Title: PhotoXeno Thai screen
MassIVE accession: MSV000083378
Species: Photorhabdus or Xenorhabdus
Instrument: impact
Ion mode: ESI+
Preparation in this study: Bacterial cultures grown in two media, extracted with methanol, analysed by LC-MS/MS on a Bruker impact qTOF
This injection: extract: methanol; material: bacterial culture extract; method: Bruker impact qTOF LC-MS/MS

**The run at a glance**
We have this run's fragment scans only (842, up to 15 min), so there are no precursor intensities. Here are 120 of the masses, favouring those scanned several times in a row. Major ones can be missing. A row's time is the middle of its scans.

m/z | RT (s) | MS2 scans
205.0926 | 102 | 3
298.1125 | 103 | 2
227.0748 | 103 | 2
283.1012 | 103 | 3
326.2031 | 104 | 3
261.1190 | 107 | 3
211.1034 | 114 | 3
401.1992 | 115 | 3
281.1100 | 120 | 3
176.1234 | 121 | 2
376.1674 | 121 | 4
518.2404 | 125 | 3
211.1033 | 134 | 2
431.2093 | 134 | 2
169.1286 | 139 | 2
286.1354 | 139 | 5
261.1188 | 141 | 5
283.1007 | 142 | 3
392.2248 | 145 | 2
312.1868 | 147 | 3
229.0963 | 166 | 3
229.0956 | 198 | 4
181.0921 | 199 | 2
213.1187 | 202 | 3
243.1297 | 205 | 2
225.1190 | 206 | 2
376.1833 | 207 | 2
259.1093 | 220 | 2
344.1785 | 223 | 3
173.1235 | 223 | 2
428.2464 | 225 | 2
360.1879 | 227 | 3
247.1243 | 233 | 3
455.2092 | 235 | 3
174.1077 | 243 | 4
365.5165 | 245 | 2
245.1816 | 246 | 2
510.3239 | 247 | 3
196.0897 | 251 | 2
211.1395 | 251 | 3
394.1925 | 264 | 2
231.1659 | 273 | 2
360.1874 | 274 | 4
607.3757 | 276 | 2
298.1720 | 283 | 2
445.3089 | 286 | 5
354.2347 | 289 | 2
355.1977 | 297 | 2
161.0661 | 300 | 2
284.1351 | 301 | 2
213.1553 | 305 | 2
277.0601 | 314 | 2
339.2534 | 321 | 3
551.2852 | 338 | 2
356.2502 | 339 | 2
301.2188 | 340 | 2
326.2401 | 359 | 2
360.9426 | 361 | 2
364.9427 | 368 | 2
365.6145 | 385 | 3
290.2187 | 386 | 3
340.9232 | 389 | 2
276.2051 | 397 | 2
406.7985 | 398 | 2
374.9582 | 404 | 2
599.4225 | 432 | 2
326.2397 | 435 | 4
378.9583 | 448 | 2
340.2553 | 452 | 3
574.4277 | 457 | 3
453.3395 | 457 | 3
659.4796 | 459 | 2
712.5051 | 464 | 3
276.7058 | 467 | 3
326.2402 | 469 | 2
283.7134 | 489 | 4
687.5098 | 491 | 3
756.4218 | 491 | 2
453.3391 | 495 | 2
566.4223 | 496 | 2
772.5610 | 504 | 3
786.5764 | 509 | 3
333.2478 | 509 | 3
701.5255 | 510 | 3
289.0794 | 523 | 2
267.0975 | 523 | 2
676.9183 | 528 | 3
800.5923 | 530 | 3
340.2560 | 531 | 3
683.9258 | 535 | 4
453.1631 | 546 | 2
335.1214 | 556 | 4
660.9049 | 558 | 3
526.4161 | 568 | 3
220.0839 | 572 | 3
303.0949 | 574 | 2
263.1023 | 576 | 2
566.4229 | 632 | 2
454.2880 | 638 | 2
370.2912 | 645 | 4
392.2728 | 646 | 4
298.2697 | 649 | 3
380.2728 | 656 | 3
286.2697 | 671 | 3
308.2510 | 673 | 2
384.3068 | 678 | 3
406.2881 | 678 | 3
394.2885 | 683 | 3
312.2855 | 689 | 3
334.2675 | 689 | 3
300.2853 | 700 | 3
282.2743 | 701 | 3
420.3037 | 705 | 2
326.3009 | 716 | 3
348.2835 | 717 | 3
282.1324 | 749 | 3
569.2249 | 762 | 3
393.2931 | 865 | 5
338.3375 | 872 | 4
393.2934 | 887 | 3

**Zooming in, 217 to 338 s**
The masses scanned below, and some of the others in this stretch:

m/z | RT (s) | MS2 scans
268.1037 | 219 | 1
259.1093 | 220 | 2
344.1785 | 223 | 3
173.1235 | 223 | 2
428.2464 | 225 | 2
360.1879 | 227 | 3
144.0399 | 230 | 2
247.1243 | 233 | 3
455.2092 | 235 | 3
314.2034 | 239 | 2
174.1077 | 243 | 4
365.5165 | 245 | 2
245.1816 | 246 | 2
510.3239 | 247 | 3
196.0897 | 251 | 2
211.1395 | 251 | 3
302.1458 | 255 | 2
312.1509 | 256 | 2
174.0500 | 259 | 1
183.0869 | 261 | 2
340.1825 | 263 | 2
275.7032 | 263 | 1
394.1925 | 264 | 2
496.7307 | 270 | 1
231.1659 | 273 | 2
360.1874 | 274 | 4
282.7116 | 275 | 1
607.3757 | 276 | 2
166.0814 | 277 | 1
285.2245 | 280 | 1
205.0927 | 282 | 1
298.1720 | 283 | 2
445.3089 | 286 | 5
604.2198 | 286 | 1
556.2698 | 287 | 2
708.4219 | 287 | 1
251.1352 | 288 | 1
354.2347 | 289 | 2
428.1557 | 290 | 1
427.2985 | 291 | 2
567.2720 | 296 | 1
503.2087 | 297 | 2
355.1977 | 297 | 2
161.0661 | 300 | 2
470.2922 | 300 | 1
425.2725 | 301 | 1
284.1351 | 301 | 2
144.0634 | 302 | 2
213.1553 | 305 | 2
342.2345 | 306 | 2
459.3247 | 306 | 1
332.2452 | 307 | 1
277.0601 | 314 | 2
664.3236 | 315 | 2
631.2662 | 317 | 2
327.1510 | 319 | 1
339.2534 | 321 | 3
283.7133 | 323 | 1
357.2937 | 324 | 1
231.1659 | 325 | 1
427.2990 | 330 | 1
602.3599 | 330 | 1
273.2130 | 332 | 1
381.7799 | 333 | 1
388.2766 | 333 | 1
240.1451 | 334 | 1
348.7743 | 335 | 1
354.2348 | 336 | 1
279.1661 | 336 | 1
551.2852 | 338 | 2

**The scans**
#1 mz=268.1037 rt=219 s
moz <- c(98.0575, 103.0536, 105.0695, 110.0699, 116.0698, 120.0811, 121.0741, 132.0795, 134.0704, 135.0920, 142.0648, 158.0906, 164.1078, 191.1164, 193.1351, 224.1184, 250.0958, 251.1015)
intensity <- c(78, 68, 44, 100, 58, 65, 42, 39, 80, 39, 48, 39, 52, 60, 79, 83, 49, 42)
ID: Ion formula probably C15H14N3O2+. This scan alone may not settle the call.

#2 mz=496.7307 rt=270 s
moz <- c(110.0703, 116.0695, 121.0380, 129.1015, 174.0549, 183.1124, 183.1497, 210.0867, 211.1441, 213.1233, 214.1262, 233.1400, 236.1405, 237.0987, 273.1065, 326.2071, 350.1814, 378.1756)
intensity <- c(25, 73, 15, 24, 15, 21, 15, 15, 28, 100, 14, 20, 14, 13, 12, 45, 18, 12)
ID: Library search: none. Formula: undetermined. Low-mass fragments fit 116.0695 C5H10NO2+.

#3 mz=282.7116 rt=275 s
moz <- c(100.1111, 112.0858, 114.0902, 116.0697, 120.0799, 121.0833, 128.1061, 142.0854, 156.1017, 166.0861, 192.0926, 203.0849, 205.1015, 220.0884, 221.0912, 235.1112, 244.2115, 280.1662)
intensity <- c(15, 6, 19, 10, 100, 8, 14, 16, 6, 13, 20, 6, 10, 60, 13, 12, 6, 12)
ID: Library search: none. Formula: undetermined.

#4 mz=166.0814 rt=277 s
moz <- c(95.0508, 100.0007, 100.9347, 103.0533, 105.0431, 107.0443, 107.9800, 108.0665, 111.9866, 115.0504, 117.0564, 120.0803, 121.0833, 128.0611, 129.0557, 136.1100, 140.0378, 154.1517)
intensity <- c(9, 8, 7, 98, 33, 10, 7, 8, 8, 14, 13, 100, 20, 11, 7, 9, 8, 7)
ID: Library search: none. Formula: undetermined.

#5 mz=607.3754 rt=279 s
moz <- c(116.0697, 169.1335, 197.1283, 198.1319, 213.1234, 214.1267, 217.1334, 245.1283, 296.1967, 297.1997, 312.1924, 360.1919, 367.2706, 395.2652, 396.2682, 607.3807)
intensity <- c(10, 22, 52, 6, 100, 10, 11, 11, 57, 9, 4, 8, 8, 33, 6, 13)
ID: [M+H]+ of C30H50N6O7; a weak lead is CC(C)C(NC(=O)C1CCCN1)C(=O)NC(C(=O)NC(C(=O)N1CCCC1C(=O)N1CCCC1C(=O)O)C(C)C)C(C)C or something close to it. Confidence 0.64.
Peak formulas, by exact mass:
- 607.3807 C30H51N6O7+ precursor
- 360.1919 C19H26N3O4+
- 217.1334 C13H17N2O+
- 213.1234 C10H17N2O3+
- 197.1283 C10H17N2O2+
- 169.1335 C9H17N2O+
- 116.0697 C5H10NO2+

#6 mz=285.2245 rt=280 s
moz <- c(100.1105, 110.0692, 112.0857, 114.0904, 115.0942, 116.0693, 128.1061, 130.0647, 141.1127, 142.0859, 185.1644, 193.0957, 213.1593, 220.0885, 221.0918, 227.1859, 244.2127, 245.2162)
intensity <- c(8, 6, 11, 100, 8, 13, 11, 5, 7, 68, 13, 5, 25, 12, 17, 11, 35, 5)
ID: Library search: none. Formula: undetermined. Low-mass fragments fit 116.0693 C5H10NO2+, 100.1105 C6H14N+.

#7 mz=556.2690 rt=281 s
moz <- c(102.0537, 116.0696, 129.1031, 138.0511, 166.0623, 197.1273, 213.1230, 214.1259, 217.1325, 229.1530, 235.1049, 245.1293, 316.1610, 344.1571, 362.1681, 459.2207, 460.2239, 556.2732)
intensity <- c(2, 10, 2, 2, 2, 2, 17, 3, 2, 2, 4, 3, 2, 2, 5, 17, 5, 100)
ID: C26H39N5NaO7+; most likely C26H39N5O7 as [M+Na]+. No structure assigned. Confidence 0.78.
Peak formulas, by exact mass:
- 556.2732 C26H39N5NaO7+ precursor
- 217.1325 C13H17N2O+
- 116.0696 C5H10NO2+
- 102.0537 C4H8NO2+

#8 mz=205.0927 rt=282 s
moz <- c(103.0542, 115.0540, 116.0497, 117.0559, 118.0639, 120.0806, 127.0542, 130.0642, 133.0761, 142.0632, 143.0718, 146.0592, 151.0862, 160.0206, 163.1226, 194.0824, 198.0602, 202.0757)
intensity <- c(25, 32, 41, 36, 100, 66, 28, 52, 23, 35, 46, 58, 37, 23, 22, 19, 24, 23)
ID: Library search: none. Formula: undetermined. Low-mass fragments fit 120.0806 C8H10N+. Commonly read as 120.0806 (phenylalanine immonium), though other structures fit.

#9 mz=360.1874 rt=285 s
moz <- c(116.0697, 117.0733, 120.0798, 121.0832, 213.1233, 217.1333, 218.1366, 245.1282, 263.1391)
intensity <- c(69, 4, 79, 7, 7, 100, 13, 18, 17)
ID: [M+H]+ of C19H25N3O4; a weak lead is Pro-Phe-Pro, O=C(NC(Cc1ccccc1)C(=O)N1CCCC1C(=O)O)C1CCCN1 or something close to it. Confidence 0.61. Class: Polypeptides.
Peak formulas, by exact mass:
- 263.1391 C14H19N2O3+
- 245.1282 C14H17N2O2+
- 217.1333 C13H17N2O+
- 213.1233 C10H17N2O3+
- 120.0798 C8H10N+
- 116.0697 C5H10NO2+

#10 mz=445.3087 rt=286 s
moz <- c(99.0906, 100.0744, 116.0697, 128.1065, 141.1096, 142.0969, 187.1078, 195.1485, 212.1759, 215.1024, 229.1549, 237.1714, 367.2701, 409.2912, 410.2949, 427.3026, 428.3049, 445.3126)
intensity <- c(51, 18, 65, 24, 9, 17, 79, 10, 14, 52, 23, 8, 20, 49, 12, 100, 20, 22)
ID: The ion is C20H41N6O5+. Another ion of the same compound would help confirm this. Confidence 0.90.
Peak formulas, by exact mass:
- 445.3126 C20H41N6O5+ precursor
- 427.3026 C20H39N6O4+
- 409.2912 C20H37N6O3+
- 367.2701 C19H35N4O3+
- 237.1714 C12H21N4O+
- 195.1485 C11H19N2O+
- 187.1078 C8H15N2O3+
- 142.0969 C6H12N3O+
- 128.1065 C7H14NO+
- 116.0697 C5H10NO2+
- 100.0744 C5H10NO+
- 99.0906 C5H11N2+

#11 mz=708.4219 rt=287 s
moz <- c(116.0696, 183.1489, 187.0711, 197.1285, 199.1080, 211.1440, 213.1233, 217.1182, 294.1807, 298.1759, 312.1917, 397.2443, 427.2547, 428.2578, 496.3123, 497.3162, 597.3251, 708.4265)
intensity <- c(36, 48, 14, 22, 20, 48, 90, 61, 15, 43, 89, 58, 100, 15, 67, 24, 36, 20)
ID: [M+H]+ of C34H57N7O9; probably CC(C)C(NC(=O)C(NC(=O)C1CCCN1C(=O)C(N)C(C)O)C(C)C)C(=O)NC(C(=O)N1CCCC1C(=O)N1CCCC1C(=O)O)C(C)C or a near isomer. Confidence 0.71.
Peak formulas, by exact mass:
- 708.4265 C34H58N7O9+ precursor
- 213.1233 C10H17N2O3+
- 211.1440 C11H19N2O2+
- 199.1080 C9H15N2O3+
- 197.1285 C10H17N2O2+
- 183.1489 C10H19N2O+
- 116.0696 C5H10NO2+

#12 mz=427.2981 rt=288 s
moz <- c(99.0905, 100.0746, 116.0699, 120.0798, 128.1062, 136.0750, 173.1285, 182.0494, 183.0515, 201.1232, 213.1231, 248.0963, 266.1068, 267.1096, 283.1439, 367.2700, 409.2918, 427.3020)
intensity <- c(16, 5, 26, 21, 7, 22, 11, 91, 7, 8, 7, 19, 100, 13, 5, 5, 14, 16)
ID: Ion formula probably C20H39N6O4+. This scan alone may not settle the call. Much of the strong signal is not assigned to this ion.

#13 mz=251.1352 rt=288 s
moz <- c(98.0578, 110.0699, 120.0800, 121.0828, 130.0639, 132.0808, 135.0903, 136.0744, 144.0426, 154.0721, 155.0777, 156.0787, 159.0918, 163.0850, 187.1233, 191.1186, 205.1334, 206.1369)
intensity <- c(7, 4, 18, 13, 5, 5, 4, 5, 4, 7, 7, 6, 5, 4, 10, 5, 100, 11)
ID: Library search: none. Tentative formulas, best first: C13H19N2O3+, score 0.42.

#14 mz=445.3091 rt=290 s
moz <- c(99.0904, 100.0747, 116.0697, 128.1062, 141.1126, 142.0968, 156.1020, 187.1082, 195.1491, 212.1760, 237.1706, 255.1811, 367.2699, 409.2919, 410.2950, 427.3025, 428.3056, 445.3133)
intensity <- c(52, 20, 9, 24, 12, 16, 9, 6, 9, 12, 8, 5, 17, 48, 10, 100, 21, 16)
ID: The ion is C20H41N6O5+. Another ion of the same compound would help confirm this. Confidence 0.92.
Peak formulas, by exact mass:
- 445.3133 C20H41N6O5+ precursor
- 427.3025 C20H39N6O4+
- 409.2919 C20H37N6O3+
- 367.2699 C19H35N4O3+
- 195.1491 C11H19N2O+
- 187.1082 C8H15N2O3+
- 156.1020 C8H14NO2+
- 142.0968 C6H12N3O+
- 141.1126 C6H13N4+
- 128.1062 C7H14NO+
- 116.0697 C5H10NO2+
- 100.0747 C5H10NO+
- 99.0904 C5H11N2+

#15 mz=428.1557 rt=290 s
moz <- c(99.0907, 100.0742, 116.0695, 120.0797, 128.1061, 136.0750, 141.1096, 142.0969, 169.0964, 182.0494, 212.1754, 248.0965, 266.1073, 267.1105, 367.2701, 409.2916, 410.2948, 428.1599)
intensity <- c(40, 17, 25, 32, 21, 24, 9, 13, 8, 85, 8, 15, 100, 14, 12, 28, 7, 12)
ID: C17H26N5O6S+; most likely C17H25N5O6S as [M+H]+. No structure assigned. Confidence 0.86.
Peak formulas, by exact mass:
- 428.1599 C17H26N5O6S+ precursor
- 212.1754 C11H22N3O+
- 169.0964 C8H13N2O2+
- 142.0969 C6H12N3O+
- 136.0750 C8H10NO+
- 128.1061 C7H14NO+
- 120.0797 C8H10N+
- 116.0695 C5H10NO2+
- 100.0742 C5H10NO+
- 99.0907 C5H11N2+
Ranked candidates for C17H25N5O6S [M+H]+:
- CSc1nc(NCC=C(C)COC2OC(CO)C(O)C(O)C2O)c2[nH]cnc2n1 (in silico), p=13%
- CSc1nc(NCC=C(C)CO)c2ncn(C3OC(CO)C(O)C(O)C3O)c2n1 (in silico), p=3%
- none of these, p=84%

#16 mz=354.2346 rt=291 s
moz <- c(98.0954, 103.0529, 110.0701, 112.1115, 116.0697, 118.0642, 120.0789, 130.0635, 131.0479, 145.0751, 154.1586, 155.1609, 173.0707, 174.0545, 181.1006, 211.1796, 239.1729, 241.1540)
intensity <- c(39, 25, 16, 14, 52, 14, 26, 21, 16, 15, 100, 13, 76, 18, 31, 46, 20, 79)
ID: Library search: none. Tentative formulas, best first: C18H32N3O4+, score 0.11. Low-mass fragments fit 154.1586 C10H20N+, 116.0697 C5H10NO2+, 112.1115 C7H14N+, 98.0954 C6H12N+.

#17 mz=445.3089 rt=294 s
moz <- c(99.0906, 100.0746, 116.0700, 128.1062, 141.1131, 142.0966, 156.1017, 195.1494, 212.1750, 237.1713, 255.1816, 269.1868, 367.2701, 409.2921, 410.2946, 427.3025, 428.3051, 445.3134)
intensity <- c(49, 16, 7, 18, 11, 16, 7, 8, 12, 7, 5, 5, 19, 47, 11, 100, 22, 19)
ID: The ion is C20H41N6O5+. Another ion of the same compound would help confirm this. Confidence 0.95.
Peak formulas, by exact mass:
- 445.3134 C20H41N6O5+ precursor
- 427.3025 C20H39N6O4+
- 409.2921 C20H37N6O3+
- 367.2701 C19H35N4O3+
- 237.1713 C12H21N4O+
- 212.1750 C11H22N3O+
- 195.1494 C11H19N2O+
- 156.1017 C8H14NO2+
- 142.0966 C6H12N3O+
- 141.1131 C6H13N4+
- 128.1062 C7H14NO+
- 116.0700 C5H10NO2+
- 100.0746 C5H10NO+
- 99.0906 C5H11N2+

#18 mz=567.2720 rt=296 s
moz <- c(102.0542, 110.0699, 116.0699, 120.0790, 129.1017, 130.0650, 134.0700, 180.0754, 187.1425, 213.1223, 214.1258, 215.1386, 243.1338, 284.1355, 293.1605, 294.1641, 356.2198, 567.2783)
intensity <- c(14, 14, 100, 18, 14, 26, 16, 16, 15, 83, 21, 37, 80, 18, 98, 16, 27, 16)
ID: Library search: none. Formula: undetermined. Low-mass fragments fit 116.0699 C5H10NO2+, 102.0542 C4H8NO2+.

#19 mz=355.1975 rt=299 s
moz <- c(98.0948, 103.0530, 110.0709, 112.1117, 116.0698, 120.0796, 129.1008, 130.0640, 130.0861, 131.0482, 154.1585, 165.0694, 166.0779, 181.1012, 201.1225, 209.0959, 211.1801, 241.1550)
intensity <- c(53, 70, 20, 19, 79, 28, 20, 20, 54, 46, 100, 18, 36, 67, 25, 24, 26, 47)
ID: Ion formula probably C21H27N2O3+. This scan alone may not settle the call. Confidence 0.76.
Peak formulas, by exact mass:
- 209.0959 C15H13O+
- 201.1225 C9H17N2O3+
- 181.1012 C14H13+
- 165.0694 C13H9+
- 154.1585 C10H20N+
- 131.0482 C9H7O+
- 130.0861 C6H12NO2+
- 130.0640 C9H8N+
- 120.0796 C8H10N+
- 116.0698 C5H10NO2+
- 112.1117 C7H14N+
- 103.0530 C8H7+
- 98.0948 C6H12N+

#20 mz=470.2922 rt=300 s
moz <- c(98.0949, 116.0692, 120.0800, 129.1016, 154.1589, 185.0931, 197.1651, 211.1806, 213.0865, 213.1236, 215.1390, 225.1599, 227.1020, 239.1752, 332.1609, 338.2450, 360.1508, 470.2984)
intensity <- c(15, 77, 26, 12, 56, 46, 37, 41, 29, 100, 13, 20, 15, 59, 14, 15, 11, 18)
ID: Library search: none. Formula: undetermined. Low-mass fragments fit 154.1589 C10H20N+, 116.0692 C5H10NO2+, 98.0949 C6H12N+.

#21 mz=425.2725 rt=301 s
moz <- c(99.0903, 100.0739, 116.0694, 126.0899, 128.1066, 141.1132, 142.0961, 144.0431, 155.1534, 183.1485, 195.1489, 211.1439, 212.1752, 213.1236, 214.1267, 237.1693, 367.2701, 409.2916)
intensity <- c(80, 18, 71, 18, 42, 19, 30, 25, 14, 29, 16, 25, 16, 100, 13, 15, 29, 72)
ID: Ion formula probably C21H37N4O5+. This scan alone may not settle the call. Confidence 0.70.
Peak formulas, by exact mass:
- 367.2701 C19H35N4O3+
- 213.1236 C10H17N2O3+
- 212.1752 C11H22N3O+
- 211.1439 C11H19N2O2+
- 195.1489 C11H19N2O+
- 183.1485 C10H19N2O+
- 155.1534 C9H19N2+
- 144.0431 C9H6NO+
- 142.0961 C6H12N3O+
- 141.1132 C6H13N4+
- 128.1066 C7H14NO+
- 126.0899 C7H12NO+
- 116.0694 C5H10NO2+
- 99.0903 C5H11N2+

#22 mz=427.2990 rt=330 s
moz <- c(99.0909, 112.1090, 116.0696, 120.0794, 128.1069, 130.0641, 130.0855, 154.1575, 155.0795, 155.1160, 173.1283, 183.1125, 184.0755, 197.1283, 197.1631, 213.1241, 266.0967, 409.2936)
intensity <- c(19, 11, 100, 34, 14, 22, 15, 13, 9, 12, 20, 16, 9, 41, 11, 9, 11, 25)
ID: C20H39N6O4+; most likely C20H38N6O4 as [M+H]+. No structure assigned. This scan alone may not settle the call. Confidence 0.92.
Peak formulas, by exact mass:
- 409.2936 C20H37N6O3+
- 197.1631 C11H21N2O+
- 197.1283 C10H17N2O2+
- 184.0755 C12H10NO+
- 183.1125 C9H15N2O2+
- 173.1283 C8H17N2O2+
- 155.1160 C8H15N2O+
- 155.0795 C7H11N2O2+
- 154.1575 C10H20N+
- 130.0855 C6H12NO2+
- 130.0641 C9H8N+
- 128.1069 C7H14NO+
- 120.0794 C8H10N+
- 116.0696 C5H10NO2+
- 99.0909 C5H11N2+
Ranked candidates for C20H38N6O4 [M+H]+:
- leupeptin, CC(=O)NC(CC(C)C)C(=O)NC(CC(C)C)C(=O)NC(C=O)CCCNC(=N)N, p=8%
- CCC(C)C(NC(=O)C(CC(C)C)NC(C)=O)C(=O)NC1CCCN(C(=N)N)C1O, p=3%
- none of these, p=89%

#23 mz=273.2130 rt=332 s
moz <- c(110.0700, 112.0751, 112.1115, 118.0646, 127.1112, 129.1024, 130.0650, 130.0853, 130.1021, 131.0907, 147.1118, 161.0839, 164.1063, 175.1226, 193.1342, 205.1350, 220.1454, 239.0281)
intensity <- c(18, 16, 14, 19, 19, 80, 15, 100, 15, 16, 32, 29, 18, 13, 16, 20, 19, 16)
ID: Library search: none. Formula: undetermined. Low-mass fragments fit 112.1115 C7H14N+.

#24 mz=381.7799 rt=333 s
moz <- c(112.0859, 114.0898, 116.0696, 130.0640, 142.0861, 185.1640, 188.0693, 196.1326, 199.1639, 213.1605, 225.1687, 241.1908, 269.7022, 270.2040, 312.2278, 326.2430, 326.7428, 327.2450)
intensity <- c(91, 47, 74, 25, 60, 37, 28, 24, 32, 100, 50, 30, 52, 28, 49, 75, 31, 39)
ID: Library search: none. Formula: undetermined. Low-mass fragments fit 116.0696 C5H10NO2+.

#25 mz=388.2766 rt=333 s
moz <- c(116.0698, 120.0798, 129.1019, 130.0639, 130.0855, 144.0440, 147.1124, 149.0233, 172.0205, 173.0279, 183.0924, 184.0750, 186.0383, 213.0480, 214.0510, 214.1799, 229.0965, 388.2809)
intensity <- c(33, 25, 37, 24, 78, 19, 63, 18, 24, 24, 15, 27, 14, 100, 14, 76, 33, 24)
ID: C19H38N3O5+; most likely C19H37N3O5 as [M+H]+. No structure assigned. Confidence 0.84.
Peak formulas, by exact mass:
- 388.2809 C19H38N3O5+ precursor
- 214.1799 C12H24NO2+
- 186.0383 C7H8NO5+
- 184.0750 C12H10NO+
- 183.0924 C12H11N2+
- 149.0233 C8H5O3+
- 147.1124 C6H15N2O2+
- 144.0440 C9H6NO+
- 130.0855 C6H12NO2+
- 130.0639 C9H8N+
- 120.0798 C8H10N+
- 116.0698 C5H10NO2+
Ranked candidates for C19H37N3O5 [M+H]+:
- CCCCCC(O)CC(=O)NC(C(=O)NC(CCCCN)C(=O)O)C(C)C (in silico), p=20%
- none of these, p=80%

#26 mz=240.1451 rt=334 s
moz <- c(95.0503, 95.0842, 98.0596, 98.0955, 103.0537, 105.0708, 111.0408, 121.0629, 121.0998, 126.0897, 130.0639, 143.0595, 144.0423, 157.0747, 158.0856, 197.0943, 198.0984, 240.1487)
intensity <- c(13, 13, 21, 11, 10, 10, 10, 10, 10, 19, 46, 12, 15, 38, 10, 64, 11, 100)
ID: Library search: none. Formula: undetermined. Low-mass fragments fit 98.0955 C6H12N+, 95.0503 C6H7O+.

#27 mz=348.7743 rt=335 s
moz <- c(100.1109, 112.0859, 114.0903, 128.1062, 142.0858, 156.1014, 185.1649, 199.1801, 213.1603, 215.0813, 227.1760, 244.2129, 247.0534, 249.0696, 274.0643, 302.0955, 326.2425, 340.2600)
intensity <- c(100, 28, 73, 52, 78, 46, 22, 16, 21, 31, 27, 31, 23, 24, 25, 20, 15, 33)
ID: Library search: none. Formula: undetermined. Low-mass fragments fit 100.1109 C6H14N+.

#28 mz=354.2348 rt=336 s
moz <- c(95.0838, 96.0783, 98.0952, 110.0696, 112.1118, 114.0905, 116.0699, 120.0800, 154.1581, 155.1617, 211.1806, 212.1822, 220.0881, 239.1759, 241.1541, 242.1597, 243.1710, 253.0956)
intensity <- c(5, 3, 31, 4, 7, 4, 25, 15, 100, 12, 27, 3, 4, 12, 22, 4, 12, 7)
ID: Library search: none. Tentative formulas, best first: C18H32N3O4+, score 0.10. Low-mass fragments fit 154.1581 C10H20N+, 116.0699 C5H10NO2+, 112.1118 C7H14N+, 98.0952 C6H12N+.

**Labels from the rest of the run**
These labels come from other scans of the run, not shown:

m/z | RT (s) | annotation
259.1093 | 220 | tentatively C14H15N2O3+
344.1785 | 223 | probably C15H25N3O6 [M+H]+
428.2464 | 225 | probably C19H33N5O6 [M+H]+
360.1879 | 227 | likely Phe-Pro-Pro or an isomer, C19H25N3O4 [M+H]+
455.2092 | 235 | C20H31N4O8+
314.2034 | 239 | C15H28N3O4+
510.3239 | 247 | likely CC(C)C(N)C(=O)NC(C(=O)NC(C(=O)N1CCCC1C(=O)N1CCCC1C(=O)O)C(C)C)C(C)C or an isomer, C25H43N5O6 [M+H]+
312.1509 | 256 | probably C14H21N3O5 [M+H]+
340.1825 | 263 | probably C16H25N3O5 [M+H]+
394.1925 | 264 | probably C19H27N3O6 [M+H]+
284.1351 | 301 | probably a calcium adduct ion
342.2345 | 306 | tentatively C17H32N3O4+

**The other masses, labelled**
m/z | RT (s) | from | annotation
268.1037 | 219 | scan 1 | tentatively C15H14N3O2+
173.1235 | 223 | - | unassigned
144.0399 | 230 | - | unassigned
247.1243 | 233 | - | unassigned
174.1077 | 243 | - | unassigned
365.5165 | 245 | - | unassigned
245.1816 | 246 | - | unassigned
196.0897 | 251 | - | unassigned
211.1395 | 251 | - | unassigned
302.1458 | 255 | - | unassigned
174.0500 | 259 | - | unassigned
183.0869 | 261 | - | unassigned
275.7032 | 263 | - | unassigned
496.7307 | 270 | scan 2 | unassigned
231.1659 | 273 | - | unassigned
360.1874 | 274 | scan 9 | tentatively Pro-Phe-Pro or an isomer, C19H25N3O4 [M+H]+
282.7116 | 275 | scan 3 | unassigned
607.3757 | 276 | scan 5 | tentatively CC(C)C(NC(=O)C1CCCN1)C(=O)NC(C(=O)NC(C(=O)N1CCCC1C(=O)N1CCCC1C(=O)O)C(C)C)C(C)C or an isomer, C30H50N6O7 [M+H]+
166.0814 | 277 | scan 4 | unassigned
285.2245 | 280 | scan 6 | unassigned
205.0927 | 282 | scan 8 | unassigned
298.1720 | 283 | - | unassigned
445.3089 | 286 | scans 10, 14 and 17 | probably C20H41N6O5+
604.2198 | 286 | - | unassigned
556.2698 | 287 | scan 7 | probably C26H39N5O7 [M+Na]+
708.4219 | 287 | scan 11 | likely CC(C)C(NC(=O)C(NC(=O)C1CCCN1C(=O)C(N)C(C)O)C(C)C)C(=O)NC(C(=O)N1CCCC1C(=O)N1CCCC1C(=O)O)C(C)C or an isomer, C34H57N7O9 [M+H]+
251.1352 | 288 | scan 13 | unassigned
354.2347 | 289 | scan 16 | unassigned
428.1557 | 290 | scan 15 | probably C17H25N5O6S [M+H]+
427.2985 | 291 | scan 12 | tentatively C20H39N6O4+ (the spectrum may be mixed)
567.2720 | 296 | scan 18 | unassigned
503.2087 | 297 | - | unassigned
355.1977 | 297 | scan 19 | tentatively C21H27N2O3+
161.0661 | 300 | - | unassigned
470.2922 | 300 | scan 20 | unassigned
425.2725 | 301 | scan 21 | tentatively C21H37N4O5+
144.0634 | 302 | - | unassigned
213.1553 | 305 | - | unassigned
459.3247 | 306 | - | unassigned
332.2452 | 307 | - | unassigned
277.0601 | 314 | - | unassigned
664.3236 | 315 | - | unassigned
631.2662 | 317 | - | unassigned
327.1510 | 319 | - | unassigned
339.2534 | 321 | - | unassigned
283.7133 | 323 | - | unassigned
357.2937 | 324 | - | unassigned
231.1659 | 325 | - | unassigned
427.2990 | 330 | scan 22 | probably C20H38N6O4 [M+H]+
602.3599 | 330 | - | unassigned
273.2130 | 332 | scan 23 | unassigned
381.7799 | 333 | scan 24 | unassigned
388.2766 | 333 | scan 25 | probably C19H37N3O5 [M+H]+
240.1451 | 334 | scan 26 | unassigned
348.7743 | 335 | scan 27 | unassigned
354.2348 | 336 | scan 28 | unassigned
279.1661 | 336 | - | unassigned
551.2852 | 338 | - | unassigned